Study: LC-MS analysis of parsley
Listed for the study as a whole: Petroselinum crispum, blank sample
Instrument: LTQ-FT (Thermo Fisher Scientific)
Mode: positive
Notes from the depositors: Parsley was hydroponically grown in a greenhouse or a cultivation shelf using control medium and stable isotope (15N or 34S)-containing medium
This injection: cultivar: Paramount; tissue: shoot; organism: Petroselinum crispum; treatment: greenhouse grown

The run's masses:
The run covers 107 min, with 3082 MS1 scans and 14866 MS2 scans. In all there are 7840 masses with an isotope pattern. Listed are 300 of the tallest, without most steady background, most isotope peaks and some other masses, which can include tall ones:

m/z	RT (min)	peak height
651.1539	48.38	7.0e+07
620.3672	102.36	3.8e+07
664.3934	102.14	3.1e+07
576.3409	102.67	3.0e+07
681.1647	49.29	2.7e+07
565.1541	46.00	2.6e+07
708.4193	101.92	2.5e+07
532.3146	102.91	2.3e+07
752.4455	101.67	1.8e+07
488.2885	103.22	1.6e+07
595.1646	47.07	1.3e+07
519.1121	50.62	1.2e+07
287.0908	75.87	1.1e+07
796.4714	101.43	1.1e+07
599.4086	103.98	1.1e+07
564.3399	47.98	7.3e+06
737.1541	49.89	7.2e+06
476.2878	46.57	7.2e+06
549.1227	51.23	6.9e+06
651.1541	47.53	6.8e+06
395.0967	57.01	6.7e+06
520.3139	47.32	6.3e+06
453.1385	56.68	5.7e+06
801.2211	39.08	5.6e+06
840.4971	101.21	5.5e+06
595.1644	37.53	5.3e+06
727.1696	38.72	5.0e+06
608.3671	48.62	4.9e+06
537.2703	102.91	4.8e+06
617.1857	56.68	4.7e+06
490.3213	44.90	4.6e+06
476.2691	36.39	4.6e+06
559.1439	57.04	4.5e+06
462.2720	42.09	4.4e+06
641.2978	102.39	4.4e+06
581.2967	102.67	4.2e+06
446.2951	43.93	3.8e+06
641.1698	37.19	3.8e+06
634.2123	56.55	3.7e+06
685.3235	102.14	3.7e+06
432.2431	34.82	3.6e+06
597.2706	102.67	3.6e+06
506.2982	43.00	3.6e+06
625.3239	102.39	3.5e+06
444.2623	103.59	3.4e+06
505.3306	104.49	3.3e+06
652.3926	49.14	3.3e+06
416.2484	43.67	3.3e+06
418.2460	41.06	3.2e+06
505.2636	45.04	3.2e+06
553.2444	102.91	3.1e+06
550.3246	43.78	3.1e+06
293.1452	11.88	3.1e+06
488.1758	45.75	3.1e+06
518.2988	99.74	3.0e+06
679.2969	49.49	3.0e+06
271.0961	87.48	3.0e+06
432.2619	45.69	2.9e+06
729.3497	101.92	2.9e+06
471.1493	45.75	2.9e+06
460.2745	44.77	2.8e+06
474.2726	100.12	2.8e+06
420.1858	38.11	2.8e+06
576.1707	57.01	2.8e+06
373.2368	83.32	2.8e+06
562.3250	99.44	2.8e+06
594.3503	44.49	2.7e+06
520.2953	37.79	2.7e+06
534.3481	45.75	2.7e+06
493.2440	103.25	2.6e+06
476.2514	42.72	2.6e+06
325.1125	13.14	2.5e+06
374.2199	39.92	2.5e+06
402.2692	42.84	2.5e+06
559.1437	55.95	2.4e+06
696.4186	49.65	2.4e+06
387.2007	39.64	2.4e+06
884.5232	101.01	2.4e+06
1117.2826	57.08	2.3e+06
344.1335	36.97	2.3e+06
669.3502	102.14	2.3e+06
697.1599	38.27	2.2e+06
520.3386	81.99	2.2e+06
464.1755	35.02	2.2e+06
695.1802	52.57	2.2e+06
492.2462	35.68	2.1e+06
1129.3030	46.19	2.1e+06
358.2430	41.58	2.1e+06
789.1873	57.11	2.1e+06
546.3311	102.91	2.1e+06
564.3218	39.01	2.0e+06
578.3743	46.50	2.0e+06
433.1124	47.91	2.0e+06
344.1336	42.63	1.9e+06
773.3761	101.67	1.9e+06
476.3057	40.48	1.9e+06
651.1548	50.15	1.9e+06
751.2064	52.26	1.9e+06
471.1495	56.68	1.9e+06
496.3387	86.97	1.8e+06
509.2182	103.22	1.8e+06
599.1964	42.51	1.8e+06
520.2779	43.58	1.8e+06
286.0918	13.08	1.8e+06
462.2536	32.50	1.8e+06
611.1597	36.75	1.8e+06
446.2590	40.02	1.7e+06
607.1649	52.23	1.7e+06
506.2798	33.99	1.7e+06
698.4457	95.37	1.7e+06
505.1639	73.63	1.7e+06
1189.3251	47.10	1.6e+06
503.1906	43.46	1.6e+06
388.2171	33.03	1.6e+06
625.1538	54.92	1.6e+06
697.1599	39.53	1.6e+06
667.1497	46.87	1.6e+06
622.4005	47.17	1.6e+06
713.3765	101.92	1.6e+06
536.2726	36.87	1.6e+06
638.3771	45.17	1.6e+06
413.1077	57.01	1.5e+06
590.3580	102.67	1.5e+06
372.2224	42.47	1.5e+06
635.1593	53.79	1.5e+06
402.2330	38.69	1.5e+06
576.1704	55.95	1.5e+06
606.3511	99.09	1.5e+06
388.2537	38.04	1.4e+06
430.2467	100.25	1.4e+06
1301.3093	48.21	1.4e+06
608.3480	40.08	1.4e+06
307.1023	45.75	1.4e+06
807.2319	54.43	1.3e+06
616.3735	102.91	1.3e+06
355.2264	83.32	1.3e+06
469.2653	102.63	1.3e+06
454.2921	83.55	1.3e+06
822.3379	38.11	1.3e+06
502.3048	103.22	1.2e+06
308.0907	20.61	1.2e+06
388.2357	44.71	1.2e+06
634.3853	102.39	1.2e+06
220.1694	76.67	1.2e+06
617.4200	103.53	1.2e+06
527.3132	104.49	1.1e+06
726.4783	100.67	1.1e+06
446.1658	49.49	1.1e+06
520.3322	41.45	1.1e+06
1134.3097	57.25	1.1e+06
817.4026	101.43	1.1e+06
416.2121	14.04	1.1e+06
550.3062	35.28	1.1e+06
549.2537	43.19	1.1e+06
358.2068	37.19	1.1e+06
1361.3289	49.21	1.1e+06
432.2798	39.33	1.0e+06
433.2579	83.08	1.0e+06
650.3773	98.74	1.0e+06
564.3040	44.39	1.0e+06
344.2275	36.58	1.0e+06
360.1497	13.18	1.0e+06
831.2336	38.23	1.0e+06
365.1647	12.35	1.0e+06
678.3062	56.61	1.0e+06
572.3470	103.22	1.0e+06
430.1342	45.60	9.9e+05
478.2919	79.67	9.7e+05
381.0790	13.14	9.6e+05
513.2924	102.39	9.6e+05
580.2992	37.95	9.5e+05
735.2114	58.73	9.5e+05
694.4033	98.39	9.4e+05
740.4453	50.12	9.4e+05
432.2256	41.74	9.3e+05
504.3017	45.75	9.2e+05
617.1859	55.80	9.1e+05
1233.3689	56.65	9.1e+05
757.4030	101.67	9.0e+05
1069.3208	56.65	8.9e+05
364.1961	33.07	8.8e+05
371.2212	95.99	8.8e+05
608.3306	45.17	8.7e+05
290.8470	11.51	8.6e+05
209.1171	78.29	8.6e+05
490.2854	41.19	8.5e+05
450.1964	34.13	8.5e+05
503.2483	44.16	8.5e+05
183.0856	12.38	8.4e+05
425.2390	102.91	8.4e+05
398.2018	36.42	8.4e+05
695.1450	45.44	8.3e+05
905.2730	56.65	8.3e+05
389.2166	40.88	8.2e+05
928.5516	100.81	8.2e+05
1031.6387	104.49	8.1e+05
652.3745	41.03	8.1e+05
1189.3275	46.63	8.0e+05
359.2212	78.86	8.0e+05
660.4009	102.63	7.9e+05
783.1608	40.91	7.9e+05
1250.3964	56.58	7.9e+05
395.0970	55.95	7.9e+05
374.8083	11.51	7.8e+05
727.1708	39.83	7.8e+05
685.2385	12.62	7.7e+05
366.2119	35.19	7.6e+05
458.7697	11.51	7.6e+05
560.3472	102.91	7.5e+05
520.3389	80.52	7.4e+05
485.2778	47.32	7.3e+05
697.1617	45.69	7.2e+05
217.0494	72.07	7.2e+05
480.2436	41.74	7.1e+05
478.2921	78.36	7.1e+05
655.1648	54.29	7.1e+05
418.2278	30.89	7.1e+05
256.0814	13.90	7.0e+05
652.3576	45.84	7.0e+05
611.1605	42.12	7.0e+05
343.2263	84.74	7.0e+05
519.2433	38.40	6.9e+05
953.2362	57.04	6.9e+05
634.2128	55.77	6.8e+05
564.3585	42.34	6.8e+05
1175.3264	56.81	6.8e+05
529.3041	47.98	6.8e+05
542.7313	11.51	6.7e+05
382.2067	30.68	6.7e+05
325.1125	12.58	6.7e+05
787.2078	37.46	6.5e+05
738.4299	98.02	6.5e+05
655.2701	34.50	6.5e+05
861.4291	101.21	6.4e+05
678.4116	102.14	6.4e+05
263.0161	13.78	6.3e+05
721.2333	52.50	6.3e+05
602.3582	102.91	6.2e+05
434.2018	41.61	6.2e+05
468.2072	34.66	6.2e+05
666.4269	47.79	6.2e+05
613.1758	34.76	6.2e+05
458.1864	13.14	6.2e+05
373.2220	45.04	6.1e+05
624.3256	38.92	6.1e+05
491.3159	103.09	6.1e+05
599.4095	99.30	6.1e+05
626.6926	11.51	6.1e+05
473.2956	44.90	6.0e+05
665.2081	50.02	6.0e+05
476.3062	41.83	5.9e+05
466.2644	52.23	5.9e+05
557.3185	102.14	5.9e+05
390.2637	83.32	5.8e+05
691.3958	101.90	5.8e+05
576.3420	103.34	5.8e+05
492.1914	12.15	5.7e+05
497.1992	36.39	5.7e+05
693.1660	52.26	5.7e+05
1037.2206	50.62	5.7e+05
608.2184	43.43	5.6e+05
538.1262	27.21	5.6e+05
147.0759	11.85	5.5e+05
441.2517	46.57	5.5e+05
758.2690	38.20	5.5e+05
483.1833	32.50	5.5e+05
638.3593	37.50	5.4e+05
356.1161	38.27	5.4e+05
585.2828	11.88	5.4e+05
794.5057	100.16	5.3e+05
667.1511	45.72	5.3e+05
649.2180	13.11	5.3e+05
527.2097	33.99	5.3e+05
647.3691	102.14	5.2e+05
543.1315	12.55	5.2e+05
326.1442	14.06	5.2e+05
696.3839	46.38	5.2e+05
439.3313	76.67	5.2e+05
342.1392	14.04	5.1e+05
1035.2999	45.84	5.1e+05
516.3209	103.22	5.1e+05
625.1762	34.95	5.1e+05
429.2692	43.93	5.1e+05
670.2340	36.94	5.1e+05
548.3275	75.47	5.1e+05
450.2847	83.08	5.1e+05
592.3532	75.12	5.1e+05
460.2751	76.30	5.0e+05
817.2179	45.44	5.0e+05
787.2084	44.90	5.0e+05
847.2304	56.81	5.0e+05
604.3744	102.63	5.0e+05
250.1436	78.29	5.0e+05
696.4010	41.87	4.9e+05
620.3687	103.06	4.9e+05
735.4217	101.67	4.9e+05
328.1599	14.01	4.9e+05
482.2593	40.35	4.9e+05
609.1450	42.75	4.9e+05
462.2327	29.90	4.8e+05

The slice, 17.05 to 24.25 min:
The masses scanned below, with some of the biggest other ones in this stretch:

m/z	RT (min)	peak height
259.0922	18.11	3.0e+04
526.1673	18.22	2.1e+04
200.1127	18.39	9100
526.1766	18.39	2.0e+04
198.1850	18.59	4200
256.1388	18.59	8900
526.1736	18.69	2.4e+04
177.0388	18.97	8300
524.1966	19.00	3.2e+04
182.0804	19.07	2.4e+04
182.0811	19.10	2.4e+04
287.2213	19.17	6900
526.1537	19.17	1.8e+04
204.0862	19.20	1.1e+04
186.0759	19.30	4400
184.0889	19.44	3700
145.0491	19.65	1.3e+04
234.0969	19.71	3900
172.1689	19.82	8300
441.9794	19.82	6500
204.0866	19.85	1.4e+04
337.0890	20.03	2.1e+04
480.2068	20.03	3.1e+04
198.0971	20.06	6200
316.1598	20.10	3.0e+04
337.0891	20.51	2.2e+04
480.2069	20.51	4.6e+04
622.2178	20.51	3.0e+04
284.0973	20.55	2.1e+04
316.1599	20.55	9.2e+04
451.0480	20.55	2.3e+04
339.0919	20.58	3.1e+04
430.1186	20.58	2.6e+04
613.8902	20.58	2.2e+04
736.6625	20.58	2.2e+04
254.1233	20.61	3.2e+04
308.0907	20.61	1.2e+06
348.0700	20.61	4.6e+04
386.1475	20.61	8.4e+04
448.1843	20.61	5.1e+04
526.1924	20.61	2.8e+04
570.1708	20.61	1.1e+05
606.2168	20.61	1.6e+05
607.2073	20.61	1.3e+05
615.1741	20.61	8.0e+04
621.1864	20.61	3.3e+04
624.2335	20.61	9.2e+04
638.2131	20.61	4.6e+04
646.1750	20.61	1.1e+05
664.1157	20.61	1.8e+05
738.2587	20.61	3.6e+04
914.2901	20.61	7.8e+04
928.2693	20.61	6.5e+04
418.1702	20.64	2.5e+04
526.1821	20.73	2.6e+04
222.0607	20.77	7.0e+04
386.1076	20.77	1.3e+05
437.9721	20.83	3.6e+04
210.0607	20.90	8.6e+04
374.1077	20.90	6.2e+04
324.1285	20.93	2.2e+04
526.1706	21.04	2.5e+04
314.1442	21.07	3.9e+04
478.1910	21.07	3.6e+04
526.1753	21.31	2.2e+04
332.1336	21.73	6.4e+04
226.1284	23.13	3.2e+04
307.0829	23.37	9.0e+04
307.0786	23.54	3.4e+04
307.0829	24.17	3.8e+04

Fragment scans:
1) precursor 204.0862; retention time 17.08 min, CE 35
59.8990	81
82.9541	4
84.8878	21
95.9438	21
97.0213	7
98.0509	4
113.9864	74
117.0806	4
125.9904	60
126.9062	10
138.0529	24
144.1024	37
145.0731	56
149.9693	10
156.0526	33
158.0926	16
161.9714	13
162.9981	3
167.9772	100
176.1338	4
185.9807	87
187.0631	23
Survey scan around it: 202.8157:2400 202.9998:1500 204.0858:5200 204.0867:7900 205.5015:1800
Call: Unknown.

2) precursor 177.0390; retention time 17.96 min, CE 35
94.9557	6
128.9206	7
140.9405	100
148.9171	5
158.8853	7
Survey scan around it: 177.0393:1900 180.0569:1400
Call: Ion formula probably C6H9O6+. Much of the strong signal is not assigned to this ion.

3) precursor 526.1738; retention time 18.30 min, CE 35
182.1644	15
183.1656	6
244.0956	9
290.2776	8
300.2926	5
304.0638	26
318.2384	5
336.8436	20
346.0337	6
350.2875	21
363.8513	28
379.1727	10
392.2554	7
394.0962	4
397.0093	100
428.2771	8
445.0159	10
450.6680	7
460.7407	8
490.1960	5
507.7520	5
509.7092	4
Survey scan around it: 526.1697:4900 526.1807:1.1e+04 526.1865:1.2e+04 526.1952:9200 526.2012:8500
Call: Formula candidates: C26H29N3O7P+ 0.11. The spectrum may be mixed.

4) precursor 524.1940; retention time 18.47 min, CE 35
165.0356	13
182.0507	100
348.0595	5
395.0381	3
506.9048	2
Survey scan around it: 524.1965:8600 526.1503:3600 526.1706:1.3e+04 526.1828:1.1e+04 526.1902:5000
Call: No annotation.

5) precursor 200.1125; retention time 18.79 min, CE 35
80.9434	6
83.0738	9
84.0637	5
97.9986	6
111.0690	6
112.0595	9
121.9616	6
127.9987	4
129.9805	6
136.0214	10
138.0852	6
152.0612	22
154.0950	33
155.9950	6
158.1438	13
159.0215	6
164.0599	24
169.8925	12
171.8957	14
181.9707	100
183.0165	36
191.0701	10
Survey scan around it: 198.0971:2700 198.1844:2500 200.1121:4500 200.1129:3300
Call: Ion formula probably C6H18NO6+. This ion alone may not settle the call. Much of the strong signal is not assigned to this ion.

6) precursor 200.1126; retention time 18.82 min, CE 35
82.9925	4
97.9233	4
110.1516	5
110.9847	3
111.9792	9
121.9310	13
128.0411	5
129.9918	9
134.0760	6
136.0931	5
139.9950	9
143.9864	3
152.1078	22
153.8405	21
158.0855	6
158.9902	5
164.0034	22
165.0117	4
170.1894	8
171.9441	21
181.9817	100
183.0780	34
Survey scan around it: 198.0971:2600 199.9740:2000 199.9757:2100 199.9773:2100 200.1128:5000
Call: Ion formula probably C6H18NO6+. This ion alone may not settle the call. Much of the strong signal is not assigned to this ion. The spectrum may be mixed.

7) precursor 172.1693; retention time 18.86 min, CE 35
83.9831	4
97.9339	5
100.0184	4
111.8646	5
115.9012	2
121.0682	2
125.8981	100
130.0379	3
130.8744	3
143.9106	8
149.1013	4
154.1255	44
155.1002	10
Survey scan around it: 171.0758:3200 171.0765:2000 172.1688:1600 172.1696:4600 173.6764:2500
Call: Ion formula probably C10H22NO+. Much of the strong signal is not assigned to this ion.

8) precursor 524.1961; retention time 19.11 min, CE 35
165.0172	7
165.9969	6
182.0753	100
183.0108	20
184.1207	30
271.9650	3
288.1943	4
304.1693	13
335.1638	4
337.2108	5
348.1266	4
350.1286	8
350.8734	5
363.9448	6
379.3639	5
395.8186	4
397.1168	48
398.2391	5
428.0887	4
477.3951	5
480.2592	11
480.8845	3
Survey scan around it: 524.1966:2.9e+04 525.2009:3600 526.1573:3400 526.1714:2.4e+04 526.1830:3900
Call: Formula candidates: C17H40N3O9P2S+ 0.28.

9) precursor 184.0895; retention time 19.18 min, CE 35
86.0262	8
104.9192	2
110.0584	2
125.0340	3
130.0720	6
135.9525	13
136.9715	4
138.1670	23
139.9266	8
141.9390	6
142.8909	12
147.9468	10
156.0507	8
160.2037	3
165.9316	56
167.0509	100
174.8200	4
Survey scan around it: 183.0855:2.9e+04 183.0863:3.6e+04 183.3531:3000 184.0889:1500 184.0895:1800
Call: Ion formula probably C6H15O6+. The selected precursor is its M+1 isotope peak. The spectrum may be mixed.

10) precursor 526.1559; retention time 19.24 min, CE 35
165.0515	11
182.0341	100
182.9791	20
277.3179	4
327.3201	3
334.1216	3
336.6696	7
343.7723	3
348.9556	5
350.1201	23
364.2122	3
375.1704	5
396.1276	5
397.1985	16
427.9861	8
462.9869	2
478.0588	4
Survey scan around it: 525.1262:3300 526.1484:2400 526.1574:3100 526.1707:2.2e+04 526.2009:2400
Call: Formula candidates: C20H30N3NaO10P+ 0.16. The spectrum may be mixed.

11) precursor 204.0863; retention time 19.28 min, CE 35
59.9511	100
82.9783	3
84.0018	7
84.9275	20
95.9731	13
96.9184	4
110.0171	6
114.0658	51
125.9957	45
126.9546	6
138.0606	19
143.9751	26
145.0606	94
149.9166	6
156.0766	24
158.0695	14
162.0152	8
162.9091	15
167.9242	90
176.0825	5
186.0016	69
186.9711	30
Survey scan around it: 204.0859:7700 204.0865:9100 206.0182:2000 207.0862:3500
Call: Unknown.

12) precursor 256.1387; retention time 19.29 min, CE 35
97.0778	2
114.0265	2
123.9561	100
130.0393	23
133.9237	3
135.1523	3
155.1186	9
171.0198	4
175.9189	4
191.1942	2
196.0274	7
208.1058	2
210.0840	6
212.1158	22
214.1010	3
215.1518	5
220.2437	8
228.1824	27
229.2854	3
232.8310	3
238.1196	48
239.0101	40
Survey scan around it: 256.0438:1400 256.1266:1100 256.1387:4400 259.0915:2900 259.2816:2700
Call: Unassigned.

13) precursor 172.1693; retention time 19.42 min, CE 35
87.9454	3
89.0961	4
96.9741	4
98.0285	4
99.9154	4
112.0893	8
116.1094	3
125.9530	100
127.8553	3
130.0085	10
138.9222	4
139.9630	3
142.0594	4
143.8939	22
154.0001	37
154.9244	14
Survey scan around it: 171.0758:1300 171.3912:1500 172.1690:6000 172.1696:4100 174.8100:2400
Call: Ion formula probably C10H22NO+. A better scan would help confirm this. Much of the strong signal is not assigned to this ion.

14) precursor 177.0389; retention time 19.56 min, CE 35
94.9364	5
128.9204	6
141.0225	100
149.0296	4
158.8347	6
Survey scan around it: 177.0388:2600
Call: Ion C6H9O6+, likely [M+H]+ of C6H8O6; structure open. Much of the strong signal is not assigned to this ion.

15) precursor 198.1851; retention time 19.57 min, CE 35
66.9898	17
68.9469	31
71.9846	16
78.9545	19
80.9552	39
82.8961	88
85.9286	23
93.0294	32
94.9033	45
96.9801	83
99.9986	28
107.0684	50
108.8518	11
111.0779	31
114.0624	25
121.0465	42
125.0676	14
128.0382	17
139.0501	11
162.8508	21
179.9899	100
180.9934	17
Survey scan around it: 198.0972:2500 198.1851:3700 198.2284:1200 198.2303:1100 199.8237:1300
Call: Ion formula probably C12H24NO+. Much of the strong signal is not assigned to this ion. The spectrum may be mixed.

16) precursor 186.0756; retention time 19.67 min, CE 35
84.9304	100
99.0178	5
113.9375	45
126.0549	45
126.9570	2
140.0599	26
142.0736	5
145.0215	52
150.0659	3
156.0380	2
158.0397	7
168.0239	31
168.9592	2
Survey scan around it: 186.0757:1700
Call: Precursor loses C2H4O2 to 126.0549.

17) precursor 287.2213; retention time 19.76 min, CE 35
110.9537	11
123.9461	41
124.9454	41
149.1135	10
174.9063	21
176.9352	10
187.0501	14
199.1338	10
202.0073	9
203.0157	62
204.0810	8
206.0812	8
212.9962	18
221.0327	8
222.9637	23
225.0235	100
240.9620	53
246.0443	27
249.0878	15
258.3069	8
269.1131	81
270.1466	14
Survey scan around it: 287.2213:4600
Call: Ion formula probably C16H31O4+. Much of the strong signal is not assigned to this ion.

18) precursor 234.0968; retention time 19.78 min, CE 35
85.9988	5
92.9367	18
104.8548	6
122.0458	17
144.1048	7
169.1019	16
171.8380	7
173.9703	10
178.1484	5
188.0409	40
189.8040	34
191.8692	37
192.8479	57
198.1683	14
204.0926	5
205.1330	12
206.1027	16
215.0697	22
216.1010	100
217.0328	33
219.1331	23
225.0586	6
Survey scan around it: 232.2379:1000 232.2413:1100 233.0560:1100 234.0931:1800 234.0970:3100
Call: Precursor loses CO to 206.1027.

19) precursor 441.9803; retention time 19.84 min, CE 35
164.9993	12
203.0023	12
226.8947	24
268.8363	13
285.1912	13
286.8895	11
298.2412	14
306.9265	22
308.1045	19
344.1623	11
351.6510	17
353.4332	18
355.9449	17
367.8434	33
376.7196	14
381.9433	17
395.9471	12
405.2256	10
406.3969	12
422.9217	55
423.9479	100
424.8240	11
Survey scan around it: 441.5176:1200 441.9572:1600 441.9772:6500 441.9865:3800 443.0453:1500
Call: Reads as inorganic or metal-containing ion. Estimated probability 0.65. The spectrum may be mixed.

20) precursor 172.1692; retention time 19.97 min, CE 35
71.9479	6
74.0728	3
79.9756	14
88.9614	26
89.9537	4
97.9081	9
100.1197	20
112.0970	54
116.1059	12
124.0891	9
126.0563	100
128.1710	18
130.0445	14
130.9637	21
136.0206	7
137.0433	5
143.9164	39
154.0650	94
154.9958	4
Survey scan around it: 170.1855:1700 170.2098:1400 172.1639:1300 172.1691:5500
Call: Ion formula probably C10H22NO+. A better scan would help confirm this. Much of the strong signal is not assigned to this ion.

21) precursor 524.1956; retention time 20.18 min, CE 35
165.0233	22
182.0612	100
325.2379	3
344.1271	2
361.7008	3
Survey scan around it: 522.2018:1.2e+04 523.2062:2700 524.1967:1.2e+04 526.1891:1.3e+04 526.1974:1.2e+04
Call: Formula candidates: C25H36NO7P2+ 0.12.

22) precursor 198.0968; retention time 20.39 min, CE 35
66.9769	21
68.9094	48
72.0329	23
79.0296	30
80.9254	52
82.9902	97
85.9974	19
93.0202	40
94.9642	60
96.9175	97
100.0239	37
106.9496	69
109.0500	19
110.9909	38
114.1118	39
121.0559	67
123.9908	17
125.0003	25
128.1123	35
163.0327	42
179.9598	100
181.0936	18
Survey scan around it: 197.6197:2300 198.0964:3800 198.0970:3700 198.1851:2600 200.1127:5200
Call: Unknown. The spectrum may be mixed.

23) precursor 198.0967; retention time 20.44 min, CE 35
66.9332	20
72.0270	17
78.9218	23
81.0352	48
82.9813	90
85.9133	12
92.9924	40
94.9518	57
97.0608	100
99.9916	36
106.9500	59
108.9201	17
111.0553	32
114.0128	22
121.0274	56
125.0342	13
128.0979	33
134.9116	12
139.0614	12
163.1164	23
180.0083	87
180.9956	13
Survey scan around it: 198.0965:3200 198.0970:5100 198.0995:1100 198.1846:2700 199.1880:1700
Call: No confident match or formula. The spectrum may be mixed.

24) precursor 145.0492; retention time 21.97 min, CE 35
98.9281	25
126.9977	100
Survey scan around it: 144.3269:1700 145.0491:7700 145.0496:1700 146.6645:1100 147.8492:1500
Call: Ion formula probably C6H9O4+. Much of the strong signal is not assigned to this ion.

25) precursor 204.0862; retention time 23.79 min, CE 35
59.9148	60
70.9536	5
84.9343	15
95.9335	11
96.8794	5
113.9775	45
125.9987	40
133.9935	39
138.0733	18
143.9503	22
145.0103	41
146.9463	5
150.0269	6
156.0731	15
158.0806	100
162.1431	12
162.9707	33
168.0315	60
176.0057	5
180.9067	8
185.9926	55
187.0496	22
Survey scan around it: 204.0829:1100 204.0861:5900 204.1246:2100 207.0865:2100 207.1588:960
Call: Ion formula probably C8H14NO5+. Much of the strong signal is not assigned to this ion.

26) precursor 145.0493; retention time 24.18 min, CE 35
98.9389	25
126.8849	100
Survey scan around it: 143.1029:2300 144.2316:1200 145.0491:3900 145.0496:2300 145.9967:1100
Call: Ion formula probably C6H9O4+. Much of the strong signal is not assigned to this ion.

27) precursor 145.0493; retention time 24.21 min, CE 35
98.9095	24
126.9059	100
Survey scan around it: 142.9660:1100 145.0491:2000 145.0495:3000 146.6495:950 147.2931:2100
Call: Ion formula probably C6H9O4+. Much of the strong signal is not assigned to this ion.

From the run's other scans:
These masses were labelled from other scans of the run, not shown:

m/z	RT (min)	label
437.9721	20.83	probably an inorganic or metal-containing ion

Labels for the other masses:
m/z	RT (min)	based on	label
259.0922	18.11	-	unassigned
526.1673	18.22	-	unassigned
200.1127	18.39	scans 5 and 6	tentatively C6H18NO6+ (the spectrum may be mixed)
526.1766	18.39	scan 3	unassigned
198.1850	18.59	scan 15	tentatively C12H24NO+ (the spectrum may be mixed)
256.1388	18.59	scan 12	unassigned
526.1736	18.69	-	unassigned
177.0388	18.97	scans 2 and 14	probably C6H8O6 [M+H]+ (the spectrum may be mixed)
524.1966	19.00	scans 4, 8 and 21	unassigned
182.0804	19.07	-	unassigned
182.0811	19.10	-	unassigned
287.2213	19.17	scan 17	tentatively C16H31O4+ (the spectrum may be mixed)
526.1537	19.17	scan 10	unassigned
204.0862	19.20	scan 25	tentatively C8H14NO5+ (the spectrum may be mixed)
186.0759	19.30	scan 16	unassigned
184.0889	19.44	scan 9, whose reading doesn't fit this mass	unassigned
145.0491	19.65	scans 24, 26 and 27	tentatively C6H9O4+ (the spectrum may be mixed)
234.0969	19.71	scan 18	unassigned
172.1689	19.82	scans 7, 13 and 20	tentatively C10H22NO+ (the spectrum may be mixed)
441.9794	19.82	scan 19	probably an inorganic or metal-containing ion
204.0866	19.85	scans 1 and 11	unassigned
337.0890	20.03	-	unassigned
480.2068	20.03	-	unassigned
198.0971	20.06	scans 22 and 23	unassigned
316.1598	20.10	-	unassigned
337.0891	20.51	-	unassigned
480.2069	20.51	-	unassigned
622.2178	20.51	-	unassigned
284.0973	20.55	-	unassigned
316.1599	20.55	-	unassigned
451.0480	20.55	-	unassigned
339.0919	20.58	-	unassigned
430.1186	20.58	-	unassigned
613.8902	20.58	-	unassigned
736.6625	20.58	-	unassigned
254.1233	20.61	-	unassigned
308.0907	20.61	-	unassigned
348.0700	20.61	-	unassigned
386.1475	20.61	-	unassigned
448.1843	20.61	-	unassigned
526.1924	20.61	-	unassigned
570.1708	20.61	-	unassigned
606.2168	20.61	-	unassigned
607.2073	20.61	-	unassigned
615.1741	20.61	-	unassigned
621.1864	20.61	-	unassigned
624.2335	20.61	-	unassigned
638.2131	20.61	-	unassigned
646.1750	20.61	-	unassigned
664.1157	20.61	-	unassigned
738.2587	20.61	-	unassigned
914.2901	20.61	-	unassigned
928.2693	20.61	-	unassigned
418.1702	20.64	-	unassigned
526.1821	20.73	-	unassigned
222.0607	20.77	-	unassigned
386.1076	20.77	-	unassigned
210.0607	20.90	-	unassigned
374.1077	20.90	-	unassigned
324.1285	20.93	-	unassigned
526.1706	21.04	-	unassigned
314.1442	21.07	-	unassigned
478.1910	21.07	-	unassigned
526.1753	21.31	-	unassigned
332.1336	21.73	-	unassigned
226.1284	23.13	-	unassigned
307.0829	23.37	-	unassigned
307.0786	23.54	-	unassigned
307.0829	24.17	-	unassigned